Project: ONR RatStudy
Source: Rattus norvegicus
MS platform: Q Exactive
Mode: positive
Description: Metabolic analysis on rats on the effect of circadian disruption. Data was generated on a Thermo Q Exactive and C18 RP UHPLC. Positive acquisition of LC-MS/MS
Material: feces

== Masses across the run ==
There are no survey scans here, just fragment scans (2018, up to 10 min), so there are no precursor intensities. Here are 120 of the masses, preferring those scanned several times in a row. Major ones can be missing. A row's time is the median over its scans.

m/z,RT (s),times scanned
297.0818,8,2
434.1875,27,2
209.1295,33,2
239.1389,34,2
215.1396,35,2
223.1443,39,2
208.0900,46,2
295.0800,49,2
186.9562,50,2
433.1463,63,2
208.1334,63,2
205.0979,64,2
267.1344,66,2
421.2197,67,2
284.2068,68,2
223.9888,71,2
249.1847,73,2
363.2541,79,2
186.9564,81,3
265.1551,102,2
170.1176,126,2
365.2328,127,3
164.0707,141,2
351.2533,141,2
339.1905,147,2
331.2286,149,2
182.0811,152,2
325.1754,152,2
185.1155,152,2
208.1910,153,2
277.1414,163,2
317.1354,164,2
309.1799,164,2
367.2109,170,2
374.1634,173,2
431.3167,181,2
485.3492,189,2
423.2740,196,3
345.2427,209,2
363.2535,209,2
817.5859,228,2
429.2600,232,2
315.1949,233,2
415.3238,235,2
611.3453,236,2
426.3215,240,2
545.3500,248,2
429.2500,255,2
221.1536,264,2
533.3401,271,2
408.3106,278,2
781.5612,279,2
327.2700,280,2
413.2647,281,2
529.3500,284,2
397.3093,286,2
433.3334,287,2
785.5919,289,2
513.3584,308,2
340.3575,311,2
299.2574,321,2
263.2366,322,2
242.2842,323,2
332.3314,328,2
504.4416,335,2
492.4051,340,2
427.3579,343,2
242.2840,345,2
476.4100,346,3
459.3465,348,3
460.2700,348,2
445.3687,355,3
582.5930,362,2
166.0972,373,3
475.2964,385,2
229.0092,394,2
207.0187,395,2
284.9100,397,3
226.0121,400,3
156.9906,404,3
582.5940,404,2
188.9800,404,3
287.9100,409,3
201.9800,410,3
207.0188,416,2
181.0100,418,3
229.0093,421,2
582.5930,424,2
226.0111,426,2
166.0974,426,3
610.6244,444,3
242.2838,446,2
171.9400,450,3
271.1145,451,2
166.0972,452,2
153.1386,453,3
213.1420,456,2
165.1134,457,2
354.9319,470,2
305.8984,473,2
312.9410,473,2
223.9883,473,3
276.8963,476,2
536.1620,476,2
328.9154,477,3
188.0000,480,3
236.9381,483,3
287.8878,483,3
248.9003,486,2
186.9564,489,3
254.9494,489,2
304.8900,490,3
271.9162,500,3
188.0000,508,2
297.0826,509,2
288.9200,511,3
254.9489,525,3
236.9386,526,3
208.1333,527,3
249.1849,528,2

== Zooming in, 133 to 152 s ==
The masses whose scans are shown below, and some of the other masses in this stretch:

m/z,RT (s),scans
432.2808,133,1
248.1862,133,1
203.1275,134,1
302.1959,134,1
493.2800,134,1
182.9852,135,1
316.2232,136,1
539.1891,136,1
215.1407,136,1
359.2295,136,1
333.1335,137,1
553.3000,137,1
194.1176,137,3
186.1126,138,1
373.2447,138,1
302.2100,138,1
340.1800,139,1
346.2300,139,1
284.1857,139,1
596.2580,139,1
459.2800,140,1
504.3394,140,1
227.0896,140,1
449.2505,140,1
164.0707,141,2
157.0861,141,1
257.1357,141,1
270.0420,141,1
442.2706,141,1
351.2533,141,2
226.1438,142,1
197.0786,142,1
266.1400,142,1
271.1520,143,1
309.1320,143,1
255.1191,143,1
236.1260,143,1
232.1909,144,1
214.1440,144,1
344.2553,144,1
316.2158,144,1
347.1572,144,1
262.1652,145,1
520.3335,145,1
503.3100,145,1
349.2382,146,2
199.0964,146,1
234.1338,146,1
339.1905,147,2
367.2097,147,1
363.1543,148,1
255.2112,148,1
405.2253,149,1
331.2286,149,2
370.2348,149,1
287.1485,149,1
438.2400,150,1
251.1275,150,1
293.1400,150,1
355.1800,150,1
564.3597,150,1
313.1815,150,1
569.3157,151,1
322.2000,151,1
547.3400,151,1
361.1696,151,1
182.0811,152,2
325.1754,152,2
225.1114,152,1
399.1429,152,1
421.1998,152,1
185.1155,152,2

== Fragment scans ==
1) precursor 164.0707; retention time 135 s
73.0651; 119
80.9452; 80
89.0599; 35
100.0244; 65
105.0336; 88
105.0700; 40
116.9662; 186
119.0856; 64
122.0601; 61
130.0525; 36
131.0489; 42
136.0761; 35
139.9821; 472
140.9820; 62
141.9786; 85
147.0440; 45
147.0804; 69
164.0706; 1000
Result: Ion formula probably C9H10NO2+. A better scan would help confirm this.

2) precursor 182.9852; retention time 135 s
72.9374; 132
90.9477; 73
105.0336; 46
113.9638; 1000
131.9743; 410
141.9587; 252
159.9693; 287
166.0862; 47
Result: Likely inorganic or metal-containing ion.

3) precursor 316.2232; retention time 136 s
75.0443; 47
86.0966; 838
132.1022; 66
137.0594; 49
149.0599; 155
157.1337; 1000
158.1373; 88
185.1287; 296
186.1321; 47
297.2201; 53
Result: C15H30N3O4+; most likely C15H29N3O4 as [M+H]+. No structure assigned.
Assigned peaks:
  75.0443 C3H7O2+
  86.0966 C5H12N+
  132.1022 C6H14NO2+
  137.0594 C8H9O2+
  149.0599 C9H9O2+
  157.1337 C8H17N2O+
  185.1287 C9H17N2O2+
Candidates for C15H29N3O4 [M+H]+, with the chance of each:
  8% Ala-Ile-Ile, CCC(C)C(NC(=O)C(NC(=O)C(C)N)C(C)CC)C(=O)O
  6% Ala-Ile-Leu, CCC(C)C(NC(=O)C(C)N)C(=O)NC(CC(C)C)C(=O)O
  5% Ala-Leu-Ile, CCC(C)C(NC(=O)C(CC(C)C)NC(=O)C(C)N)C(=O)O
  3% Ala-Leu-Leu, CC(C)CC(NC(=O)C(CC(C)C)NC(=O)C(C)N)C(=O)O
  78% not listed

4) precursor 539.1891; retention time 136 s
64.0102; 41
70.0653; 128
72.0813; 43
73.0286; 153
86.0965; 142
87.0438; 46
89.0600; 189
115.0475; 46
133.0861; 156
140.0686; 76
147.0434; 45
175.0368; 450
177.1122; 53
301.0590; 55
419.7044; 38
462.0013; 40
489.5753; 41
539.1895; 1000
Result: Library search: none. No formula scored well. By mass alone: 89.0600 C4H9O2+, 87.0438 C4H7O2+, 86.0965 C5H12N+, 73.0286 C3H5O2+, 72.0813 C4H10N+, 70.0653 C4H8N+.

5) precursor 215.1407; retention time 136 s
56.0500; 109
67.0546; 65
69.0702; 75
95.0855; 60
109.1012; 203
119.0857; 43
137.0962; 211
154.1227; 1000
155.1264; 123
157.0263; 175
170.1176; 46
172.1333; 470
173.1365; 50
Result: Ion formula probably C10H19N2O3+. A better scan would help confirm this.
Assigned peaks:
  56.0500 C3H6N+
  67.0546 C5H7+
  69.0702 C5H9+
  95.0855 C7H11+
  109.1012 C8H13+
  119.0857 C9H11+
  137.0962 C9H13O+
  154.1227 C9H16NO+
  170.1176 C9H16NO2+
  172.1333 C9H18NO2+
Candidates for C10H18N2O3 [M+H]+, with the chance of each:
  35% Dethiobiotin, CC1NC(=O)NC1CCCCCC(=O)O
  65% not listed

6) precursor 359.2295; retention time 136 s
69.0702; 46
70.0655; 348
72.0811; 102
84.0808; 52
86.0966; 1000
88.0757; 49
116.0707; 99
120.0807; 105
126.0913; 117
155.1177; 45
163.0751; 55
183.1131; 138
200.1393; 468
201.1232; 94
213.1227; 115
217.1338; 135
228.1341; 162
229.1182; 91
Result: C16H31N4O5+; most likely C16H30N4O5 as [M+H]+. No structure assigned.
Assigned peaks:
  69.0702 C5H9+
  70.0655 C4H8N+
  72.0811 C4H10N+
  84.0808 C5H10N+
  86.0966 C5H12N+
  88.0757 C4H10NO+
  116.0707 C5H10NO2+
  120.0807 C8H10N+
  126.0913 C7H12NO+
  155.1177 C8H15N2O+
  163.0751 C10H11O2+
  183.1131 C9H15N2O2+
  200.1393 C9H18N3O2+
  201.1232 C9H17N2O3+
  213.1227 C10H17N2O3+
  217.1338 C13H17N2O+
  228.1341 C10H18N3O3+
  229.1182 C10H17N2O4+

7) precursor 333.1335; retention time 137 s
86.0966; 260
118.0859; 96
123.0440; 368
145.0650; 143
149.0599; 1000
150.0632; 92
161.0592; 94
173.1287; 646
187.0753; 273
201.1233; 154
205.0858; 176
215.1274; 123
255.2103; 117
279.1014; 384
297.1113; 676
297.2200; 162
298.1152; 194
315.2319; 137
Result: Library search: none. No formula scored well. Neutral losses: 2 H2O to 297.1113, 3 H2O to 279.1014, C6H10O4 to 187.0753. By mass alone: 118.0859 C5H12NO2+, 86.0966 C5H12N+.

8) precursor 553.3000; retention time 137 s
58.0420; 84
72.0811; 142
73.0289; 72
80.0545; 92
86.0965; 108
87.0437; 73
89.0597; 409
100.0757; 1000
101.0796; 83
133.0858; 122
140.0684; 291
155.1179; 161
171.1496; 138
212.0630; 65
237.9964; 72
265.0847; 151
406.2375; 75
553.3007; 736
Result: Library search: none. No formula scored well. By mass alone: 89.0597 C4H9O2+, 87.0437 C4H7O2+, 86.0965 C5H12N+, 73.0289 C3H5O2+, 72.0811 C4H10N+.

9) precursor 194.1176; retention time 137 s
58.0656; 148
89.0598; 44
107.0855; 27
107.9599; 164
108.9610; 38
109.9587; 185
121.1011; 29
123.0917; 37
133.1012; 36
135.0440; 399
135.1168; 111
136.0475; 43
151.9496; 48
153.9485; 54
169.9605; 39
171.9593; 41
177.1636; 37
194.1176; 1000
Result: C11H16NO2+; most likely C11H15NO2 as [M+H]+. No structure assigned.
Assigned peaks:
  58.0656 C3H8N+
  107.0855 C8H11+
  121.1011 C9H13+
  133.1012 C10H13+
  135.0440 C8H7O2+
  135.1168 C10H15+
  194.1176 C11H16NO2+ (precursor)

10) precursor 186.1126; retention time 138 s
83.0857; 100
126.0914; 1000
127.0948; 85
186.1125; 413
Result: Ion formula C9H16NO3+; adduct and structure open.
Assigned peaks:
  83.0857 C6H11+
  126.0914 C7H12NO+
  186.1125 C9H16NO3+ (precursor)

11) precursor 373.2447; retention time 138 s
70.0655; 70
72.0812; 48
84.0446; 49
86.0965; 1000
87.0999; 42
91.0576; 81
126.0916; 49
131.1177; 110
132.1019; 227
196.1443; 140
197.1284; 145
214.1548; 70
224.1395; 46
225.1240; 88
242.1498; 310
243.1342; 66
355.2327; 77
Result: Tentatively Gln-Leu-Ile, CCC(C)C(NC(=O)C(CC(C)C)NC(=O)C(N)CCC(N)=O)C(=O)O or a related isomer (C17H32N4O5, [M+H]+). Likely class: Carboxylic acids and derivatives.
Assigned peaks:
  70.0655 C4H8N+
  72.0812 C4H10N+
  84.0446 C4H6NO+
  86.0965 C5H12N+
  126.0916 C7H12NO+
  131.1177 C6H15N2O+
  132.1019 C6H14NO2+
  196.1443 C10H18N3O+
  197.1284 C10H17N2O2+
  214.1548 C10H20N3O2+
  224.1395 C11H18N3O2+
  225.1240 C11H17N2O3+
  242.1498 C11H20N3O3+
  243.1342 C11H19N2O4+
  355.2327 C17H31N4O4+

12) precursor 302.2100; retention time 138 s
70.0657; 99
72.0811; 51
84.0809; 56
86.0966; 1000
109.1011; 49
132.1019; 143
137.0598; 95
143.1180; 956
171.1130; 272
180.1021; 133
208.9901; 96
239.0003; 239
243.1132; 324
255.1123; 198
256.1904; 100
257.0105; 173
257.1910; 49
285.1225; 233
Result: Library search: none. No formula scored well. By mass alone: 86.0966 C5H12N+, 84.0809 C5H10N+, 72.0811 C4H10N+, 70.0657 C4H8N+.

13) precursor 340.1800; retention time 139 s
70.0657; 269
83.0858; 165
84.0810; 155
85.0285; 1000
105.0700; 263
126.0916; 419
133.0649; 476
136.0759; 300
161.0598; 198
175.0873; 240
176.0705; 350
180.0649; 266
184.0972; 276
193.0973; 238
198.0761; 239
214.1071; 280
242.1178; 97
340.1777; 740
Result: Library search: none. No formula scored well. By mass alone: 105.0700 C8H9+, 85.0285 C4H5O2+, 84.0810 C5H10N+, 83.0858 C6H11+, 70.0657 C4H8N+.

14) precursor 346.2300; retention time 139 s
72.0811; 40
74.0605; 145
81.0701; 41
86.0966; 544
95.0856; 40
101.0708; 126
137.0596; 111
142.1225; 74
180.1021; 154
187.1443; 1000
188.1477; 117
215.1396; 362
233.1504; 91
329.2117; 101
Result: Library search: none. No formula scored well. By mass alone: 101.0708 C4H9N2O+, 86.0966 C5H12N+, 74.0605 C3H8NO+.

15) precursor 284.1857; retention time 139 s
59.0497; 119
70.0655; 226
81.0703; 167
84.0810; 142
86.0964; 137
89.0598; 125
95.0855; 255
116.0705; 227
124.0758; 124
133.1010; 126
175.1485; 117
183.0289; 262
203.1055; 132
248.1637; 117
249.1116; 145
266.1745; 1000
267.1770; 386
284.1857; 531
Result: Ion formula C15H26NO4+; adduct and structure open.
Assigned peaks:
  59.0497 C3H7O+
  70.0655 C4H8N+
  81.0703 C6H9+
  84.0810 C5H10N+
  86.0964 C5H12N+
  95.0855 C7H11+
  116.0705 C5H10NO2+
  124.0758 C7H10NO+
  133.1010 C10H13+
  175.1485 C13H19+
  203.1055 C13H15O2+
  248.1637 C15H22NO2+
  266.1745 C15H24NO3+
  284.1857 C15H26NO4+ (precursor)

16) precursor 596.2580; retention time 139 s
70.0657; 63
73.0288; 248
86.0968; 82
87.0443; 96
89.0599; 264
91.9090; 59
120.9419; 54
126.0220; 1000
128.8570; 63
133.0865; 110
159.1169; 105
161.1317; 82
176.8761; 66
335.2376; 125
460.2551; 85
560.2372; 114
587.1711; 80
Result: C26H46NO10S2+; most likely C26H45NO10S2 as [M+H]+. No structure assigned. Likely class: Steroids and steroid derivatives. A better scan would help confirm this.
Assigned peaks:
  70.0657 C4H8N+
  73.0288 C3H5O2+
  86.0968 C5H12N+
  87.0443 C4H7O2+
  89.0599 C4H9O2+
  120.9419 C2HO2S2+
  126.0220 C2H8NO3S+
  133.0865 C6H13O3+
  159.1169 C12H15+
  161.1317 C12H17+
  335.2376 C24H31O+
  560.2372 C26H42NO8S2+

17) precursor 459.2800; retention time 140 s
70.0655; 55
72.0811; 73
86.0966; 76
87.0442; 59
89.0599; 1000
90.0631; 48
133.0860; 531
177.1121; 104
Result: [M+H]+ of C20H42O11, probably decaethylene glycol, OCCOCCOCCOCCOCCOCCOCCOCCOCCOCCO. Likely class: Organooxygen compounds.
Assigned peaks:
  87.0442 C4H7O2+
  89.0599 C4H9O2+
  133.0860 C6H13O3+
  177.1121 C8H17O4+
Candidates for C20H42O11 [M+H]+, with the chance of each:
  90% decaethylene glycol, OCCOCCOCCOCCOCCOCCOCCOCCOCCOCCO
  10% not listed

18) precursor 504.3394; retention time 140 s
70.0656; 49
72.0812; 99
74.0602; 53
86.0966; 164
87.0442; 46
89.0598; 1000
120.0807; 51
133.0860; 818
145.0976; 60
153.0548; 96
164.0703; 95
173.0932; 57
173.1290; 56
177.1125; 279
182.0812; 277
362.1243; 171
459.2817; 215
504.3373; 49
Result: Ion formula probably C22H50NO11+.
Assigned peaks:
  87.0442 C4H7O2+
  89.0598 C4H9O2+
  133.0860 C6H13O3+
  153.0548 C8H9O3+
  164.0703 C9H10NO2+
  177.1125 C8H17O4+
  182.0812 C9H12NO3+
  459.2817 C20H43O11+
  504.3373 C22H50NO11+ (precursor)

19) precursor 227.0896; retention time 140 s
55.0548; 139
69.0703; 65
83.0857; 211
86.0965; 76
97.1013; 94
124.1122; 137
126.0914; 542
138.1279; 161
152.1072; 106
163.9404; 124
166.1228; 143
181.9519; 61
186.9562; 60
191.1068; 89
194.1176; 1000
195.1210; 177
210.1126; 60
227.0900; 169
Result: Ion formula probably C11H15O5+. A better scan would help confirm this. Some main peaks are unassigned, so the spectrum may be mixed.

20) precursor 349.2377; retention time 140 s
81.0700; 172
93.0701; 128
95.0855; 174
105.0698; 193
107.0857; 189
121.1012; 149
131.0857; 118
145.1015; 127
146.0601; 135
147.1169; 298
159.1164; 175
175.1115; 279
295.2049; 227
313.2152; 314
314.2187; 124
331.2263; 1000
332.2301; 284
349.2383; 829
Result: Tentatively Alfadolone, CC12CC(=O)C3C(CCC4CC(O)CCC43C)C1CCC2C(=O)CO or a related isomer (C21H32O4, [M+H]+).
Assigned peaks:
  81.0700 C6H9+
  93.0701 C7H9+
  95.0855 C7H11+
  105.0698 C8H9+
  107.0857 C8H11+
  121.1012 C9H13+
  131.0857 C10H11+
  145.1015 C11H13+
  147.1169 C11H15+
  159.1164 C12H15+
  175.1115 C12H15O+
  295.2049 C21H27O+
  313.2152 C21H29O2+
  331.2263 C21H31O3+
  349.2383 C21H33O4+ (precursor)
Candidates for C21H32O4 [M+H]+, with the chance of each:
  28% Alfadolone, CC12CC(=O)C3C(CCC4CC(O)CCC43C)C1CCC2C(=O)CO
  16% CC(=O)C1(O)CCC2C3CCC4CC(O)CCC4(C)C3C(=O)CC21C
  10% CC(=O)C1CCC2C3CCC4CC(O)C(O)CC4(C)C3C(=O)CC12C
  46% not listed

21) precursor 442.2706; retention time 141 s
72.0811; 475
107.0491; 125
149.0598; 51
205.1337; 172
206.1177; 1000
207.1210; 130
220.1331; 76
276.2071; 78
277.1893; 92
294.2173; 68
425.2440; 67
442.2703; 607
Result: C25H36N3O4+; most likely C25H35N3O4 as [M+H]+. No structure assigned.
Assigned peaks:
  72.0811 C4H10N+
  107.0491 C7H7O+
  149.0598 C9H9O2+
  205.1337 C12H17N2O+
  206.1177 C12H16NO2+
  220.1331 C13H18NO2+
  276.2071 C16H26N3O+
  277.1893 C16H25N2O2+
  294.2173 C16H28N3O2+
  425.2440 C25H33N2O4+
  442.2703 C25H36N3O4+ (precursor)
Candidates for C25H35N3O4 [M+H]+, with the chance of each:
  17% NCCCCN(CCCNC(=O)CCc1ccc(O)cc1)C(=O)CCc1ccc(O)cc1 (in silico)
  3% O=C(CCc1ccc(O)cc1)NCCCCNCCCNC(=O)CCc1ccc(O)cc1 (in silico)
  80% not listed

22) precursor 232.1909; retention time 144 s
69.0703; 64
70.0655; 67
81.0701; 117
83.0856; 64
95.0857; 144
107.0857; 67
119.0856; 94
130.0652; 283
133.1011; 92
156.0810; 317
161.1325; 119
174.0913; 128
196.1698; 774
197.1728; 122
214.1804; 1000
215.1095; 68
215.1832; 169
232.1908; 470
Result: Ion formula C12H26NO3+; adduct and structure open.
Assigned peaks:
  69.0703 C5H9+
  70.0655 C4H8N+
  81.0701 C6H9+
  83.0856 C6H11+
  95.0857 C7H11+
  107.0857 C8H11+
  119.0856 C9H11+
  133.1011 C10H13+
  161.1325 C12H17+
  196.1698 C12H22NO+
  214.1804 C12H24NO2+
  232.1908 C12H26NO3+ (precursor)

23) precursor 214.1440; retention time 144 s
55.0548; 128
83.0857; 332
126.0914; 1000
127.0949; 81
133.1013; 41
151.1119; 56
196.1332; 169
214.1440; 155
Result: Ion formula C11H20NO3+; adduct and structure open.
Assigned peaks:
  55.0548 C4H7+
  83.0857 C6H11+
  126.0914 C7H12NO+
  133.1013 C10H13+
  151.1119 C10H15O+
  196.1332 C11H18NO2+
  214.1440 C11H20NO3+ (precursor)

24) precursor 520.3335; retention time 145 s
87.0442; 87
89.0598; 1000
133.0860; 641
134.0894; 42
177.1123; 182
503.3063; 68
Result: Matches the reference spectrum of undecaethylene glycol. Formula C22H46O12, ion [M+NH4]+, structure OCCOCCOCCOCCOCCOCCOCCOCCOCCOCCOCCO.
Assigned peaks:
  87.0442 C4H7O2+
  89.0598 C4H9O2+
  133.0860 C6H13O3+
  177.1123 C8H17O4+
  503.3063 C22H47O12+

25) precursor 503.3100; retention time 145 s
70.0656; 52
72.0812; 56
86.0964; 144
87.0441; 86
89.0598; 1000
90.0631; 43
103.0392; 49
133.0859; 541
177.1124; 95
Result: Comes out with scan 24, and together they fit one molecule, C22H46O12, as [M+NH4]+ there and [M+H]+ here. Putatively undecaethylene glycol (C22H46O12, [M+H]+): OCCOCCOCCOCCOCCOCCOCCOCCOCCOCCOCCO. Class: Organooxygen compounds.
Assigned peaks:
  87.0441 C4H7O2+
  89.0598 C4H9O2+
  133.0859 C6H13O3+
  177.1124 C8H17O4+

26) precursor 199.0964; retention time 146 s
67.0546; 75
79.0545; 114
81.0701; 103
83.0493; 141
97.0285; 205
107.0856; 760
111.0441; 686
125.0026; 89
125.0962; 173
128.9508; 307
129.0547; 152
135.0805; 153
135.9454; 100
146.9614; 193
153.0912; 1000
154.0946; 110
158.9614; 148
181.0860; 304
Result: Ion formula C10H15O4+; adduct and structure open.
Assigned peaks:
  67.0546 C5H7+
  79.0545 C6H7+
  81.0701 C6H9+
  83.0493 C5H7O+
  97.0285 C5H5O2+
  107.0856 C8H11+
  111.0441 C6H7O2+
  125.0962 C8H13O+
  129.0547 C6H9O3+
  135.0805 C9H11O+
  153.0912 C9H13O2+
  181.0860 C10H13O3+

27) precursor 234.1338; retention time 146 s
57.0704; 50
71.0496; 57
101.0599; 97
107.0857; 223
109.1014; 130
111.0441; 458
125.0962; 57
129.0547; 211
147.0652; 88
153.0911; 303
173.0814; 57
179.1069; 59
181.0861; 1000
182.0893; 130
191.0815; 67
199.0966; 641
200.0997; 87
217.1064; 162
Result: C10H20NO5+; most likely C10H16O5 as [M+NH4]+. No structure assigned.
Assigned peaks:
  57.0704 C4H9+
  71.0496 C4H7O+
  101.0599 C5H9O2+
  107.0857 C8H11+
  109.1014 C8H13+
  111.0441 C6H7O2+
  125.0962 C8H13O+
  129.0547 C6H9O3+
  147.0652 C6H11O4+
  153.0911 C9H13O2+
  173.0814 C8H13O4+
  181.0861 C10H13O3+
  199.0966 C10H15O4+
  217.1064 C10H17O5+

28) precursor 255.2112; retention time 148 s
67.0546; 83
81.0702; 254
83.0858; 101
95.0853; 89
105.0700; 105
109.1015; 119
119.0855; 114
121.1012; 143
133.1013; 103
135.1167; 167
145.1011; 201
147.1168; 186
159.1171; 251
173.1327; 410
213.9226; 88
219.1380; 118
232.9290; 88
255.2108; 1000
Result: Ion formula C19H27+; adduct and structure open.
Assigned peaks:
  67.0546 C5H7+
  81.0702 C6H9+
  83.0858 C6H11+
  95.0853 C7H11+
  105.0700 C8H9+
  109.1015 C8H13+
  119.0855 C9H11+
  121.1012 C9H13+
  133.1013 C10H13+
  135.1167 C10H15+
  145.1011 C11H13+
  147.1168 C11H15+
  159.1171 C12H15+
  173.1327 C13H17+
  255.2108 C19H27+ (precursor)

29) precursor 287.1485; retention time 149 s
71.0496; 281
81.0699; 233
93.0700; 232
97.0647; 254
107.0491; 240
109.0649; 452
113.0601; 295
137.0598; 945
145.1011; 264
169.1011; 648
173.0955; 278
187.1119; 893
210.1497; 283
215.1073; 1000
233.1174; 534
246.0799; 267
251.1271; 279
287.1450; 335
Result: C14H23O6+; most likely C14H22O6 as [M+H]+. No structure assigned.
Assigned peaks:
  71.0496 C4H7O+
  81.0699 C6H9+
  93.0700 C7H9+
  97.0647 C6H9O+
  107.0491 C7H7O+
  109.0649 C7H9O+
  113.0601 C6H9O2+
  137.0598 C8H9O2+
  145.1011 C11H13+
  169.1011 C13H13+
  173.0955 C12H13O+
  187.1119 C13H15O+
  215.1073 C14H15O2+
  233.1174 C14H17O3+
  251.1271 C14H19O4+

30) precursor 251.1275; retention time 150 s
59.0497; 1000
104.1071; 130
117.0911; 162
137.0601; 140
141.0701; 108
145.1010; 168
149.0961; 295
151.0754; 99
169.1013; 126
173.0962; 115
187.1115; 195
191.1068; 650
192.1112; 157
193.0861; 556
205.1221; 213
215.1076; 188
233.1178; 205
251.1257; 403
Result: Appears at about the same time as scan 29, and together they fit one molecule, C14H22O6, as [M+H]+ there and [M+H-2H2O]+ here. That would make the ion C14H19O4+.
Assigned peaks:
  59.0497 C3H7O+
  117.0911 C6H13O2+
  137.0601 C8H9O2+
  141.0701 C11H9+
  145.1010 C11H13+
  149.0961 C10H13O+
  151.0754 C9H11O2+
  169.1013 C13H13+
  173.0962 C12H13O+
  187.1115 C13H15O+
  191.1068 C12H15O2+
  193.0861 C11H13O3+
  205.1221 C13H17O2+
  215.1076 C14H15O2+
  233.1178 C14H17O3+
  251.1257 C14H19O4+ (precursor)

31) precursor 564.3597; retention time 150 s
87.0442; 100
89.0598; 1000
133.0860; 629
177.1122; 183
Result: Neutral formula C24H50O13 ([M+NH4]+); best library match dodecaethylene glycol, SMILES OCCOCCOCCOCCOCCOCCOCCOCCOCCOCCOCCOCCO. Belongs to Organic oxygen compounds > Organooxygen compounds.
Assigned peaks:
  87.0442 C4H7O2+
  89.0598 C4H9O2+
  133.0860 C6H13O3+
  177.1122 C8H17O4+

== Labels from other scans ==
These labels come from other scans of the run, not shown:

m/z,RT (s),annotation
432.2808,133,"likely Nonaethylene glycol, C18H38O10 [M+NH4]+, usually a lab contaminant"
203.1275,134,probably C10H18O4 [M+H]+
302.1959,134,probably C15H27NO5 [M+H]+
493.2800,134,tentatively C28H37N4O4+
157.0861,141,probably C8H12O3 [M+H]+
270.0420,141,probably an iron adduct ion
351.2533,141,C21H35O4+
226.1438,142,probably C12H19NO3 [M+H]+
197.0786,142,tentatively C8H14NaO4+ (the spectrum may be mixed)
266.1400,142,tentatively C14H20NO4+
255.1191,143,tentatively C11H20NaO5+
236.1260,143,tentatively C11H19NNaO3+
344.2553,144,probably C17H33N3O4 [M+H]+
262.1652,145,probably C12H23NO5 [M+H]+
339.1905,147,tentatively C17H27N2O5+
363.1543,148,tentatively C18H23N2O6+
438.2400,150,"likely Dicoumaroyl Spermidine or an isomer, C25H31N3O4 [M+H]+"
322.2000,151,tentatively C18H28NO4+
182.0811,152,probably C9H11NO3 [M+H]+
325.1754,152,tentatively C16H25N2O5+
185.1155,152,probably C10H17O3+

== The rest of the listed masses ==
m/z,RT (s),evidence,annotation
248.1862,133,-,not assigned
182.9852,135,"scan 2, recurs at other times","probably an inorganic or metal-containing ion (perhaps background, or a peak's tail)"
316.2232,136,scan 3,probably C15H29N3O4 [M+H]+
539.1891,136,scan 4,not assigned
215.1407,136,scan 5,tentatively C10H19N2O3+
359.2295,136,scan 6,probably C16H30N4O5 [M+H]+
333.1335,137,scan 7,not assigned
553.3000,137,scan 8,not assigned
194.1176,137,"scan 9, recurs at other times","probably C11H15NO2 [M+H]+ (perhaps background, or a peak's tail)"
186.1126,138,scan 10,C9H16NO3+
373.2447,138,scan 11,"tentatively Gln-Leu-Ile or an isomer, C17H32N4O5 [M+H]+"
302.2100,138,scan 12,not assigned
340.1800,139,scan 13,not assigned
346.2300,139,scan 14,not assigned
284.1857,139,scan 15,C15H26NO4+
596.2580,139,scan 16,probably C26H45NO10S2 [M+H]+
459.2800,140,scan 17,"likely decaethylene glycol, C20H42O11 [M+H]+, usually a lab contaminant"
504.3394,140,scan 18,tentatively C22H50NO11+
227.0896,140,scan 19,tentatively C11H15O5+ (the spectrum may be mixed)
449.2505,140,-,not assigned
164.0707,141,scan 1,tentatively C9H10NO2+
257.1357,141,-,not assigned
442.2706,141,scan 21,probably C25H35N3O4 [M+H]+
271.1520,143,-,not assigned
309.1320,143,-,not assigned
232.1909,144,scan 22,C12H26NO3+
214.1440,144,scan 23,C11H20NO3+
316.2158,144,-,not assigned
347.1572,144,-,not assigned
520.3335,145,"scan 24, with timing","probably [M+NH4]+ of the molecule that gives 503.3100 (putatively undecaethylene glycol), usually a lab contaminant"
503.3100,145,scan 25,"putatively undecaethylene glycol, C22H46O12 [M+H]+, usually a lab contaminant"
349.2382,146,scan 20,"tentatively Alfadolone or an isomer, C21H32O4 [M+H]+"
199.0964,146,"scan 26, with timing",probably [M+H-H2O]+ of the molecule that gives 234.1338 (C10H16O5)
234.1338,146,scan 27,probably C10H16O5 [M+NH4]+
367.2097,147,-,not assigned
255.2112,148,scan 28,C19H27+
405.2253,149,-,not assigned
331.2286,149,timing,probably [M+H-H2O]+ of the molecule that gives 349.2382 (tentatively Alfadolone or an isomer)
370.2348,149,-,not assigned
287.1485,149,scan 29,probably C14H22O6 [M+H]+
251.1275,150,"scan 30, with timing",probably [M+H-2H2O]+ of the molecule that gives 287.1485 (C14H22O6)
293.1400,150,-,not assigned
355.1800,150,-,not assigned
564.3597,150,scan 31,"putatively dodecaethylene glycol, C24H50O13 [M+NH4]+, usually a lab contaminant"
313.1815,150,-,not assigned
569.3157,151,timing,"probably [M+Na]+ of the molecule that gives 564.3597 (putatively dodecaethylene glycol), usually a lab contaminant"
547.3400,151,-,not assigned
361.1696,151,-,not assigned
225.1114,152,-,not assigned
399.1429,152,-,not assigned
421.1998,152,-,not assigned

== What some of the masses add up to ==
- At 145 s, 2 masses probably come from one molecule, putatively undecaethylene glycol (C22H46O12), usually a lab contaminant: 503.3100 [M+H]+ and 520.3335 [M+NH4]+.
- At 146 s, 2 masses probably come from one molecule, tentatively Alfadolone or an isomer (C21H32O4): 349.2382 [M+H]+ and 331.2286 [M+H-H2O]+.
- At 146 s, 2 masses probably come from one molecule, C10H16O5: 234.1338 [M+NH4]+ and 199.0964 [M+H-H2O]+.
- At 149 s, 2 masses probably come from one molecule, C14H22O6: 287.1485 [M+H]+ and 251.1275 [M+H-2H2O]+.
- At 150 s, 2 masses probably come from one molecule, putatively dodecaethylene glycol (C24H50O13), usually a lab contaminant: 564.3597 [M+NH4]+ and 569.3157 [M+Na]+.